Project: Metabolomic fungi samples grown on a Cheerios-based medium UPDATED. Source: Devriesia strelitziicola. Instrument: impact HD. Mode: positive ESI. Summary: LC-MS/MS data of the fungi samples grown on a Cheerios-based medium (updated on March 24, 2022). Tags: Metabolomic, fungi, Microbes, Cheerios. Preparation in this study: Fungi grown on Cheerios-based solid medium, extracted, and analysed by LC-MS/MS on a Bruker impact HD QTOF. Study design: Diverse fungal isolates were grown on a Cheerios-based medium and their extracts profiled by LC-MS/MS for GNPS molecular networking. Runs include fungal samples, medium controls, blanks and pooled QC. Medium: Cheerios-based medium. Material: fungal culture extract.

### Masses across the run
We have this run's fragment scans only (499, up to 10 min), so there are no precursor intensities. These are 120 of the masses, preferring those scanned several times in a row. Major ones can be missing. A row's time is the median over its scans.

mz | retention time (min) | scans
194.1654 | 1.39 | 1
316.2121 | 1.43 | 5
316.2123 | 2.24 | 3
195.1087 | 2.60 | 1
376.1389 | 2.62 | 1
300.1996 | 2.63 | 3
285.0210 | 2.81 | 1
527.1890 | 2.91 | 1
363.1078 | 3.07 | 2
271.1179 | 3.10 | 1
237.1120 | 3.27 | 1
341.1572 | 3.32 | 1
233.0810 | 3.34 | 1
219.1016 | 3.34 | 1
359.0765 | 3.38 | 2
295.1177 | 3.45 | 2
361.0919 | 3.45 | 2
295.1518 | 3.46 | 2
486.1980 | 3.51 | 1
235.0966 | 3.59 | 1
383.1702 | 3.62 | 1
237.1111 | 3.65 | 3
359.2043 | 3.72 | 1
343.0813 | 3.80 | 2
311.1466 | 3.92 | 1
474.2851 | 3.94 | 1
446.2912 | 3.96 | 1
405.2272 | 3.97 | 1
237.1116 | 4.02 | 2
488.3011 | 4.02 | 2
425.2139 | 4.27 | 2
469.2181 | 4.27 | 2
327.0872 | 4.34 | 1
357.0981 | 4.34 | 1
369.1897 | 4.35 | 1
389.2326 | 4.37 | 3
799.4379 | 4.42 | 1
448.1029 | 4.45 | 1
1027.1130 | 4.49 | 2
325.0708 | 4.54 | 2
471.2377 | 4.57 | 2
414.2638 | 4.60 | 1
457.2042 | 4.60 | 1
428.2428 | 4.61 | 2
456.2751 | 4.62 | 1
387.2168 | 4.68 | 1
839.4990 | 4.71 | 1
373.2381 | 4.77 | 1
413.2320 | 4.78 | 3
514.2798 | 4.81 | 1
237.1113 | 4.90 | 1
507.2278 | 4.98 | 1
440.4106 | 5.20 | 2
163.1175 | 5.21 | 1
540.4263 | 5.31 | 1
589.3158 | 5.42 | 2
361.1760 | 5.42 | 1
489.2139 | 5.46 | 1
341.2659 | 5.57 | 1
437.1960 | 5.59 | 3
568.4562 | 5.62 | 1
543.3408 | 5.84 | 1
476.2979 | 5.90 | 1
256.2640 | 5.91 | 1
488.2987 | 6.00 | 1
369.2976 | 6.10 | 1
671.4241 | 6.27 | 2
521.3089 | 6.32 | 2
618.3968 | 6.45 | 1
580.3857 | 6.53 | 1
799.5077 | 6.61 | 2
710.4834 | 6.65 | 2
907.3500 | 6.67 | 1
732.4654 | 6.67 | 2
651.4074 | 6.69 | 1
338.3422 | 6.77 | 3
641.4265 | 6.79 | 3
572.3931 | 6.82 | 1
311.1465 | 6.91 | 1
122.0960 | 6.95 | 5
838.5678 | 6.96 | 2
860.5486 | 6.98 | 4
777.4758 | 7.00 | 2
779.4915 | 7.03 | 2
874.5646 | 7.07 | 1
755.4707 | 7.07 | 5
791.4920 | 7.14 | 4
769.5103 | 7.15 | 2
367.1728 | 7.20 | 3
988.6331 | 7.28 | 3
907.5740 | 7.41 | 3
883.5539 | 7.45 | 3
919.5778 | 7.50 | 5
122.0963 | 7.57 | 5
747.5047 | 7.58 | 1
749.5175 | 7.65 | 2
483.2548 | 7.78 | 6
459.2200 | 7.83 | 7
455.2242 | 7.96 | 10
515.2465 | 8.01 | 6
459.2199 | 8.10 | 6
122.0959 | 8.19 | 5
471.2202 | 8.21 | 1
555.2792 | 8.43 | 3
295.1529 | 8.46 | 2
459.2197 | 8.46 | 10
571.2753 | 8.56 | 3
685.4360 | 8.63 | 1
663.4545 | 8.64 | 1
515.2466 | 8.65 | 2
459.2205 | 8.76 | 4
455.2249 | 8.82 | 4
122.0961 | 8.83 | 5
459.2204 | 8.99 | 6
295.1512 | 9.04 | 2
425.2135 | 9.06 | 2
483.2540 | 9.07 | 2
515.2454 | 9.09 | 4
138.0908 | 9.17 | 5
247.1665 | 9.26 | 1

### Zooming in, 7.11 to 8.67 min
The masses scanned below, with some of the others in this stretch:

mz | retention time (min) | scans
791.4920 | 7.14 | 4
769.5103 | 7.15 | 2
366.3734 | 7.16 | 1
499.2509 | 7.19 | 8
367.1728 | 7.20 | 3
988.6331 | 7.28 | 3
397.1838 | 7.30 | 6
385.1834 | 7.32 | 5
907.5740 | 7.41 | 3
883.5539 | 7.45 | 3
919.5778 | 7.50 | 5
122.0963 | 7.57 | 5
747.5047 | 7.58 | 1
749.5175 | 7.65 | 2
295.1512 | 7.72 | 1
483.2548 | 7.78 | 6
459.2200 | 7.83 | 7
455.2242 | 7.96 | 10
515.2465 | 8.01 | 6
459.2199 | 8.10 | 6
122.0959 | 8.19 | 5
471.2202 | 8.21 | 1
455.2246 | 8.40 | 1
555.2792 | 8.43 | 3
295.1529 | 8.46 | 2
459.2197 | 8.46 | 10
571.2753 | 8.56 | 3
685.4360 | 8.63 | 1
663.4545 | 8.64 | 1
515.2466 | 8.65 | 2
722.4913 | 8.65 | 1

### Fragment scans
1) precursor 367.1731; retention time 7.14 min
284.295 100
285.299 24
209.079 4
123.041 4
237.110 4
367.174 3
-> Tentative composition C17H28NaO7+. This spectrum alone may not be enough to confirm it. Much of the strong signal is not assigned to this ion.

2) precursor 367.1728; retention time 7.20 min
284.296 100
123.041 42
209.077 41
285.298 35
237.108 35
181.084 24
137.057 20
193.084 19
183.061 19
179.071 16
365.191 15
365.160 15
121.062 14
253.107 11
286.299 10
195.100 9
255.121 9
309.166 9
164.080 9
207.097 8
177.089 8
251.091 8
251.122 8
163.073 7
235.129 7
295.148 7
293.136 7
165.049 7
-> Tentative composition C17H28NaO7+. This spectrum alone may not be enough to confirm it.

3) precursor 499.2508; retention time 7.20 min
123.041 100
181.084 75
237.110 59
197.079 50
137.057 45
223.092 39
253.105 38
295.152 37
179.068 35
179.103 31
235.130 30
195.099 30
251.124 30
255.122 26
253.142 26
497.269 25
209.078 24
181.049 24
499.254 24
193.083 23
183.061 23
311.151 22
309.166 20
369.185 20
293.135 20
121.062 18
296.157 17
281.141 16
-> Unknown.

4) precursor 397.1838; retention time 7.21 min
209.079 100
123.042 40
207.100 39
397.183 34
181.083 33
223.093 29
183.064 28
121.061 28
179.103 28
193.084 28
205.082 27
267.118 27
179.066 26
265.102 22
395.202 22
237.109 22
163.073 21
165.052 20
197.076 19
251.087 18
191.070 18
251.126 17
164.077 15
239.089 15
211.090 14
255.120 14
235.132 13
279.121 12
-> Composition C18H30NaO8+; not identified further. A better scan would help confirm this.

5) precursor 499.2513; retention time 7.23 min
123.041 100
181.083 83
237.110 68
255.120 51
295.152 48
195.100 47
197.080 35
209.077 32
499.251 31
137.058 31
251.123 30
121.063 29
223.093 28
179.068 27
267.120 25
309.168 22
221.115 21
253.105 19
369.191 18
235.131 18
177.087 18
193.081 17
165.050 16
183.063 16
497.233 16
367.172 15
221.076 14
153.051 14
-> No confident match or formula.

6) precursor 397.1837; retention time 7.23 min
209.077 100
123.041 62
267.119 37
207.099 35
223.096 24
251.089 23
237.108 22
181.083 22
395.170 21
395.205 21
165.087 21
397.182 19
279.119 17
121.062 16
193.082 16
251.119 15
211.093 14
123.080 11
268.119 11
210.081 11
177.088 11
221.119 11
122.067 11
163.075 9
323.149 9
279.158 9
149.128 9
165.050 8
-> Composition C18H30NaO8+; not identified further. A better scan would help confirm this.

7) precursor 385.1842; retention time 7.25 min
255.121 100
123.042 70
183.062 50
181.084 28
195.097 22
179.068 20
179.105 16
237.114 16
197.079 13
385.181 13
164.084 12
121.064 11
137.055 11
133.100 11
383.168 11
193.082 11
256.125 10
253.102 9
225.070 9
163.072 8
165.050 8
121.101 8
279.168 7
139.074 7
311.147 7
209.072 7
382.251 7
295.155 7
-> Tentative composition C17H30NaO8+. Confidence 0.60.
Peak assignments: 385.181 C17H30NaO8+ precursor; 311.147 C14H24NaO6+ (loss of C3H6O2); 295.155 C16H23O5+; 255.121 C11H20NaO5+; 197.079 C8H14NaO4+; 183.062 C7H12NaO4+; 179.105 C9H16NaO2+; 179.068 C8H12NaO3+; 164.084 C10H12O2+•; 163.072 C8H12NaO2+; 139.074 C6H12NaO2+; 121.101 C9H13+; 121.064 C8H9O+

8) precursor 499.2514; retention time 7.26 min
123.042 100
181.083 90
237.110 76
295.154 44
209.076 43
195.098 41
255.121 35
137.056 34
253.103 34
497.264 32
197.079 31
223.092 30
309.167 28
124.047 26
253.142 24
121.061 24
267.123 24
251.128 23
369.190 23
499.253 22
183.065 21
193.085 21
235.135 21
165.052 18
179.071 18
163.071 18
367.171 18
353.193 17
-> Precursor loses C6H10O4 to 353.193.

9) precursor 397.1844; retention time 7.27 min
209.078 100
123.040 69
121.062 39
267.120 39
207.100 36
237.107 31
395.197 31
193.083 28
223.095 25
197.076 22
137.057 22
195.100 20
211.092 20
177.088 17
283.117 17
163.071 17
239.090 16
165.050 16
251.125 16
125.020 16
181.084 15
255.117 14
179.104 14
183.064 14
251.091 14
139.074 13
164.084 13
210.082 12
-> Tentative composition C18H30NaO8+. A better scan would help confirm this. Confidence 0.74.
Peak assignments: 283.117 C14H19O6+; 267.120 C12H20NaO5+; 251.125 C12H20NaO4+; 239.090 C10H16NaO5+; 223.095 C10H16NaO4+; 207.100 C10H16NaO3+; 195.100 C9H16NaO3+; 193.083 C9H14NaO3+; 183.064 C9H11O4+; 179.104 C9H16NaO2+; 177.088 C9H14NaO2+; 164.084 C10H12O2+•; 139.074 C8H11O2+; 125.020 C4H6NaO3+; 121.062 C6H10NaO+

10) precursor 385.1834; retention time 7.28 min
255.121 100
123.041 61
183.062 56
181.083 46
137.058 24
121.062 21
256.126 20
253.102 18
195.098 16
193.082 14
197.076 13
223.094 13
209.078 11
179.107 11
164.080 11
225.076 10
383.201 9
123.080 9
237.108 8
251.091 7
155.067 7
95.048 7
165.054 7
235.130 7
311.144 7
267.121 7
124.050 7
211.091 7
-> Tentative composition C17H30NaO8+. Confidence 0.60.
Peak assignments: 255.121 C11H20NaO5+; 235.130 C12H20NaO3+; 223.094 C10H16NaO4+; 183.062 C7H12NaO4+; 179.107 C11H15O2+; 165.054 C9H9O3+; 123.080 C8H11O+; 121.062 C6H10NaO+

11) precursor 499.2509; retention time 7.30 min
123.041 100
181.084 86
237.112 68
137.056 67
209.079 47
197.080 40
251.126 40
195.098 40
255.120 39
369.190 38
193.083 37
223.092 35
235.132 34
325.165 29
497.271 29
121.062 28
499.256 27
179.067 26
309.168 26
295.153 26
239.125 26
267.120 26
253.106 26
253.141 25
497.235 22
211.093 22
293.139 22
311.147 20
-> Not annotated.

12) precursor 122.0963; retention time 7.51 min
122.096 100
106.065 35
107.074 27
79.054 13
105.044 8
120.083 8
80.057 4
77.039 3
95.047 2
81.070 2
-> C8H12N+; most likely C8H11N as [M+H]+. No structure assigned. Confidence 1.00. Class: Pyridines and derivatives.
Peak assignments: 122.096 C8H12N+ precursor; 107.074 C7H9N+•; 106.065 C7H8N+ (loss of CH4); 81.070 C6H9+ (loss of C2H3N); 79.054 C6H7+ (loss of C2H5N); 77.039 C6H5+ (loss of C2H7N)
Structure candidates for C8H11N [M+H]+, most likely first: 2,4,6-Trimethylpyridine, Cc1cc(C)nc(C)c1 0.38; 2,3,6-trimethylpyridine, Cc1ccc(C)c(C)n1 0.04; none of these 0.58

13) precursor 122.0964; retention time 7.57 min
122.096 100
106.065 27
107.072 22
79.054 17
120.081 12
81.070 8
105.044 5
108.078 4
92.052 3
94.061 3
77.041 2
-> C8H12N+; most likely C8H11N as [M+H]+. No structure assigned. Confidence 1.00. Class: Pyridines and derivatives.
Peak assignments: 122.096 C8H12N+ precursor; 106.065 C7H8N+ (loss of CH4); 81.070 C6H9+ (loss of C2H3N); 79.054 C6H7+ (loss of C2H5N)
Structure candidates for C8H11N [M+H]+, most likely first: 2,4,6-Trimethylpyridine, Cc1cc(C)nc(C)c1 0.38; 2,3,6-trimethylpyridine, Cc1ccc(C)c(C)n1 0.04; none of these 0.58

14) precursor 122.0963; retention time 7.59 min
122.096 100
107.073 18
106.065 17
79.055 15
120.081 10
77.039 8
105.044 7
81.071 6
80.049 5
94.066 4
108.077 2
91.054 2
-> Composition C8H12N+; not identified further. Confidence 1.00. Class: Pyridines and derivatives.
Peak assignments: 122.096 C8H12N+ precursor; 107.073 C7H9N+•; 106.065 C7H8N+ (loss of CH4); 94.066 C6H8N+ (loss of C2H4); 91.054 C7H7+ (loss of CH5N); 80.049 C5H6N+ (loss of C3H6); 79.055 C6H7+ (loss of C2H5N); 77.039 C6H5+ (loss of C2H7N)

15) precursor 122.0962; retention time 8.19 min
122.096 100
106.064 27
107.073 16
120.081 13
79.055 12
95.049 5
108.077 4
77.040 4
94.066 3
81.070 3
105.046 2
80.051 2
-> C8H12N+; most likely C8H11N as [M+H]+. No structure assigned. Confidence 1.00. Class: Pyridines and derivatives.
Peak assignments: 122.096 C8H12N+ precursor; 107.073 C7H9N+•; 106.064 C7H8N+ (loss of CH4); 81.070 C6H9+ (loss of C2H3N); 79.055 C6H7+ (loss of C2H5N)
Structure candidates for C8H11N [M+H]+, most likely first: 2,4,6-Trimethylpyridine, Cc1cc(C)nc(C)c1 0.38; 2,3,6-trimethylpyridine, Cc1ccc(C)c(C)n1 0.04; none of these 0.58

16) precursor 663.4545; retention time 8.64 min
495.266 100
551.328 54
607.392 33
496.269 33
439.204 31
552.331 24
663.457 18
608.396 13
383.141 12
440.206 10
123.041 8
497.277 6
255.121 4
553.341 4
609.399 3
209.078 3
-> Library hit: Tris(2,4-di-tert-butylphenyl)phosphate; C42H63O4P; [M+H]+; CC(C)(C)c1ccc(OP(=O)(Oc2ccc(C(C)(C)C)cc2C(C)(C)C)Oc2ccc(C(C)(C)C)cc2C(C)(C)C)c(C(C)(C)C)c1. A positional isomer or stereoisomer could give the same spectrum. Belongs to Organic acids and derivatives > Organic phosphoric acids and derivatives.
Peak assignments: 663.457 C42H64O4P+ precursor; 607.392 C38H56O4P+ (loss of C4H8); 551.328 C34H48O4P+; 495.266 C30H40O4P+; 439.204 C26H32O4P+; 383.141 C22H24O4P+

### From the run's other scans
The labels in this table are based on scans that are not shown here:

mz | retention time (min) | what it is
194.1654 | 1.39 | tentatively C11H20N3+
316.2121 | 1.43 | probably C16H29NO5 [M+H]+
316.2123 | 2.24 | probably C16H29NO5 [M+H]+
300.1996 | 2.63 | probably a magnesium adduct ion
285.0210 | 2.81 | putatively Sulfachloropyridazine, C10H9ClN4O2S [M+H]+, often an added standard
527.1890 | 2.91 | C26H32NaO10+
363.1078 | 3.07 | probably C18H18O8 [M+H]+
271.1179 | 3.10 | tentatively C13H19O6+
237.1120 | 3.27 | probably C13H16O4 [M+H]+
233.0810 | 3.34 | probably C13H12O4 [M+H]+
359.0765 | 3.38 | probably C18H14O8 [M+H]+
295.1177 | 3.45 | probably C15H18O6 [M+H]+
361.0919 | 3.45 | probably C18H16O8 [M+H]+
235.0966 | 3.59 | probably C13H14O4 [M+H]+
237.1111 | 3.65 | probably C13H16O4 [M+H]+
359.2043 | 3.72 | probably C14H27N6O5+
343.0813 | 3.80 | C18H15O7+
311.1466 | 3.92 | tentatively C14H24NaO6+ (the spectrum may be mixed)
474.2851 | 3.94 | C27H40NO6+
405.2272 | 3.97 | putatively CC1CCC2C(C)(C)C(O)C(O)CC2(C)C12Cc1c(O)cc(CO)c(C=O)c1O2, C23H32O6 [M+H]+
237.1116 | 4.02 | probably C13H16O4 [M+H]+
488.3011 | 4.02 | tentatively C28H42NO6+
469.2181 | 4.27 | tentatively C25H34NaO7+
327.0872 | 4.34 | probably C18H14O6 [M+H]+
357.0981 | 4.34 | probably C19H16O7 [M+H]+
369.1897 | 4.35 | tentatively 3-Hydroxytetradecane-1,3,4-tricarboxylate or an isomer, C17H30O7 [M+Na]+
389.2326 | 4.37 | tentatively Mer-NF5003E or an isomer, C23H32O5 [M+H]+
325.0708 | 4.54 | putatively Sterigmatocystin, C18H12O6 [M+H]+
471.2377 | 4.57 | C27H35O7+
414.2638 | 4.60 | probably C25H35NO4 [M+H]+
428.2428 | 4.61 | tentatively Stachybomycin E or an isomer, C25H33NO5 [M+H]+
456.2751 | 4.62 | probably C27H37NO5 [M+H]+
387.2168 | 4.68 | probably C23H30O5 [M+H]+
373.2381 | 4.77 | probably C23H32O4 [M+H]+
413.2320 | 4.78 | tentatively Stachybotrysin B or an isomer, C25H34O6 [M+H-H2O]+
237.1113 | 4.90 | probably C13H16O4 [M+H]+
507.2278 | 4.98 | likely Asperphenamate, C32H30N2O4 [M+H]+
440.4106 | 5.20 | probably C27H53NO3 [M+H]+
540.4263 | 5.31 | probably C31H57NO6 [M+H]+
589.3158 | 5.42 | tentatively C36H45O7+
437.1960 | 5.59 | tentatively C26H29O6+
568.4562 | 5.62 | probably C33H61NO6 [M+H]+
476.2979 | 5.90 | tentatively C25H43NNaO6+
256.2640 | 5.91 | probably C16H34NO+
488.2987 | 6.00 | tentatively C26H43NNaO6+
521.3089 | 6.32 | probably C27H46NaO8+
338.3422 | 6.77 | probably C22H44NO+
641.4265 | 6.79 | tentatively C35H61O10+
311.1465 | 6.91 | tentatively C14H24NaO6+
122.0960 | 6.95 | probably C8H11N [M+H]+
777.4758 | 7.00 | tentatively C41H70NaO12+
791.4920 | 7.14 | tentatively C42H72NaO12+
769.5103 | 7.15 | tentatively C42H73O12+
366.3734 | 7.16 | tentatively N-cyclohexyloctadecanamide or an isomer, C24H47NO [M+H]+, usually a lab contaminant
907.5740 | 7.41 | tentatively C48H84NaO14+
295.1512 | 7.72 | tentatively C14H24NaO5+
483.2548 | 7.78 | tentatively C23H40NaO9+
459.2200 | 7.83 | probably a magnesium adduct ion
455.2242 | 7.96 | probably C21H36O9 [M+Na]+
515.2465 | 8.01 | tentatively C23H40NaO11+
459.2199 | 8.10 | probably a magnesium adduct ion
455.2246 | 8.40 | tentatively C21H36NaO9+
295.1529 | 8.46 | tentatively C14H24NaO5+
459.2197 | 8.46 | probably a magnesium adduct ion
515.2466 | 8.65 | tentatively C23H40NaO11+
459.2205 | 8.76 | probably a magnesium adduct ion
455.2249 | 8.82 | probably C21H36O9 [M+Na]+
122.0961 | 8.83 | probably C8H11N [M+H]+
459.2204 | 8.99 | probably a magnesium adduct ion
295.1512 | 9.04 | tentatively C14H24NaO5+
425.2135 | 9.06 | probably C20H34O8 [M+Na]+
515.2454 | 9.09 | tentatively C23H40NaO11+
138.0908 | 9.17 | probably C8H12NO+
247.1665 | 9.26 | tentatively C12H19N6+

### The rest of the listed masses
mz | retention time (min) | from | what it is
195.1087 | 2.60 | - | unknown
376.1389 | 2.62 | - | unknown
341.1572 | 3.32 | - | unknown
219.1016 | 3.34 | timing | probably [M+H-H2O]+ of the molecule that gives 237.1120 (C13H16O4)
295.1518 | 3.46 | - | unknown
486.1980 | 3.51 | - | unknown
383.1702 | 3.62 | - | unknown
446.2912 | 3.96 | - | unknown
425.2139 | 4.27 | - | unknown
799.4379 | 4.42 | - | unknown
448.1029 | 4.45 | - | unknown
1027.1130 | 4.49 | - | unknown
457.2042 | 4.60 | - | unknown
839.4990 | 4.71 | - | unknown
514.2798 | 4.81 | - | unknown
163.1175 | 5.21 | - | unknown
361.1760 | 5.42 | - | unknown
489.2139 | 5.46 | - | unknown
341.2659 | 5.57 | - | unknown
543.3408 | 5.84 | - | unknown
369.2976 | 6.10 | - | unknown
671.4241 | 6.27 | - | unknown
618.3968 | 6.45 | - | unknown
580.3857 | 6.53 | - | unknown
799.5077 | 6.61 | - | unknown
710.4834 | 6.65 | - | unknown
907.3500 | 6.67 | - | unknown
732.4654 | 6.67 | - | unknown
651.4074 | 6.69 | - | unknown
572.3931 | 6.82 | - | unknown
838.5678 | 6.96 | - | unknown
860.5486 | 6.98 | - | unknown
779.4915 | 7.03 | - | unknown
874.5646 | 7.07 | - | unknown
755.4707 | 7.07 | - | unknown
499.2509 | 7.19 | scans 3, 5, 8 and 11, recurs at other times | unknown (perhaps background, or a peak's tail)
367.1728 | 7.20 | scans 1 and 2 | tentatively C17H28NaO7+ (the spectrum may be mixed)
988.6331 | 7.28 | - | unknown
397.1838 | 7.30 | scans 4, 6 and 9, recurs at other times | probably C18H30NaO8+ (perhaps background, or a peak's tail)
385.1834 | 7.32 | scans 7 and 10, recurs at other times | tentatively C17H30NaO8+ (perhaps background, or a peak's tail)
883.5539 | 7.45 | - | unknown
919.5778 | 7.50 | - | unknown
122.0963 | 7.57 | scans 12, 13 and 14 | probably C8H11N [M+H]+
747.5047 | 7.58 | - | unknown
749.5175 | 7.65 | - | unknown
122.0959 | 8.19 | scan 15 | probably C8H11N [M+H]+
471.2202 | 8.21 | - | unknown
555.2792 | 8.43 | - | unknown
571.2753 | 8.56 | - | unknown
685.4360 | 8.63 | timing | probably [M+Na]+ of the molecule that gives 663.4545 (putatively Tris(2,4-di-tert-butylphenyl)phosphate), usually a lab contaminant
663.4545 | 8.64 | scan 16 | putatively Tris(2,4-di-tert-butylphenyl)phosphate, C42H63O4P [M+H]+, usually a lab contaminant
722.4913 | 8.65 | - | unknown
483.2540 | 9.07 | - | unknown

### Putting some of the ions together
- At 3.27 min, 2 masses probably come from one molecule, C13H16O4: 237.1120 [M+H]+ and 219.1016 [M+H-H2O]+.
- At 8.64 min, 2 masses probably come from one molecule, putatively Tris(2,4-di-tert-butylphenyl)phosphate (C42H63O4P), usually a lab contaminant: 663.4545 [M+H]+ and 685.4360 [M+Na]+.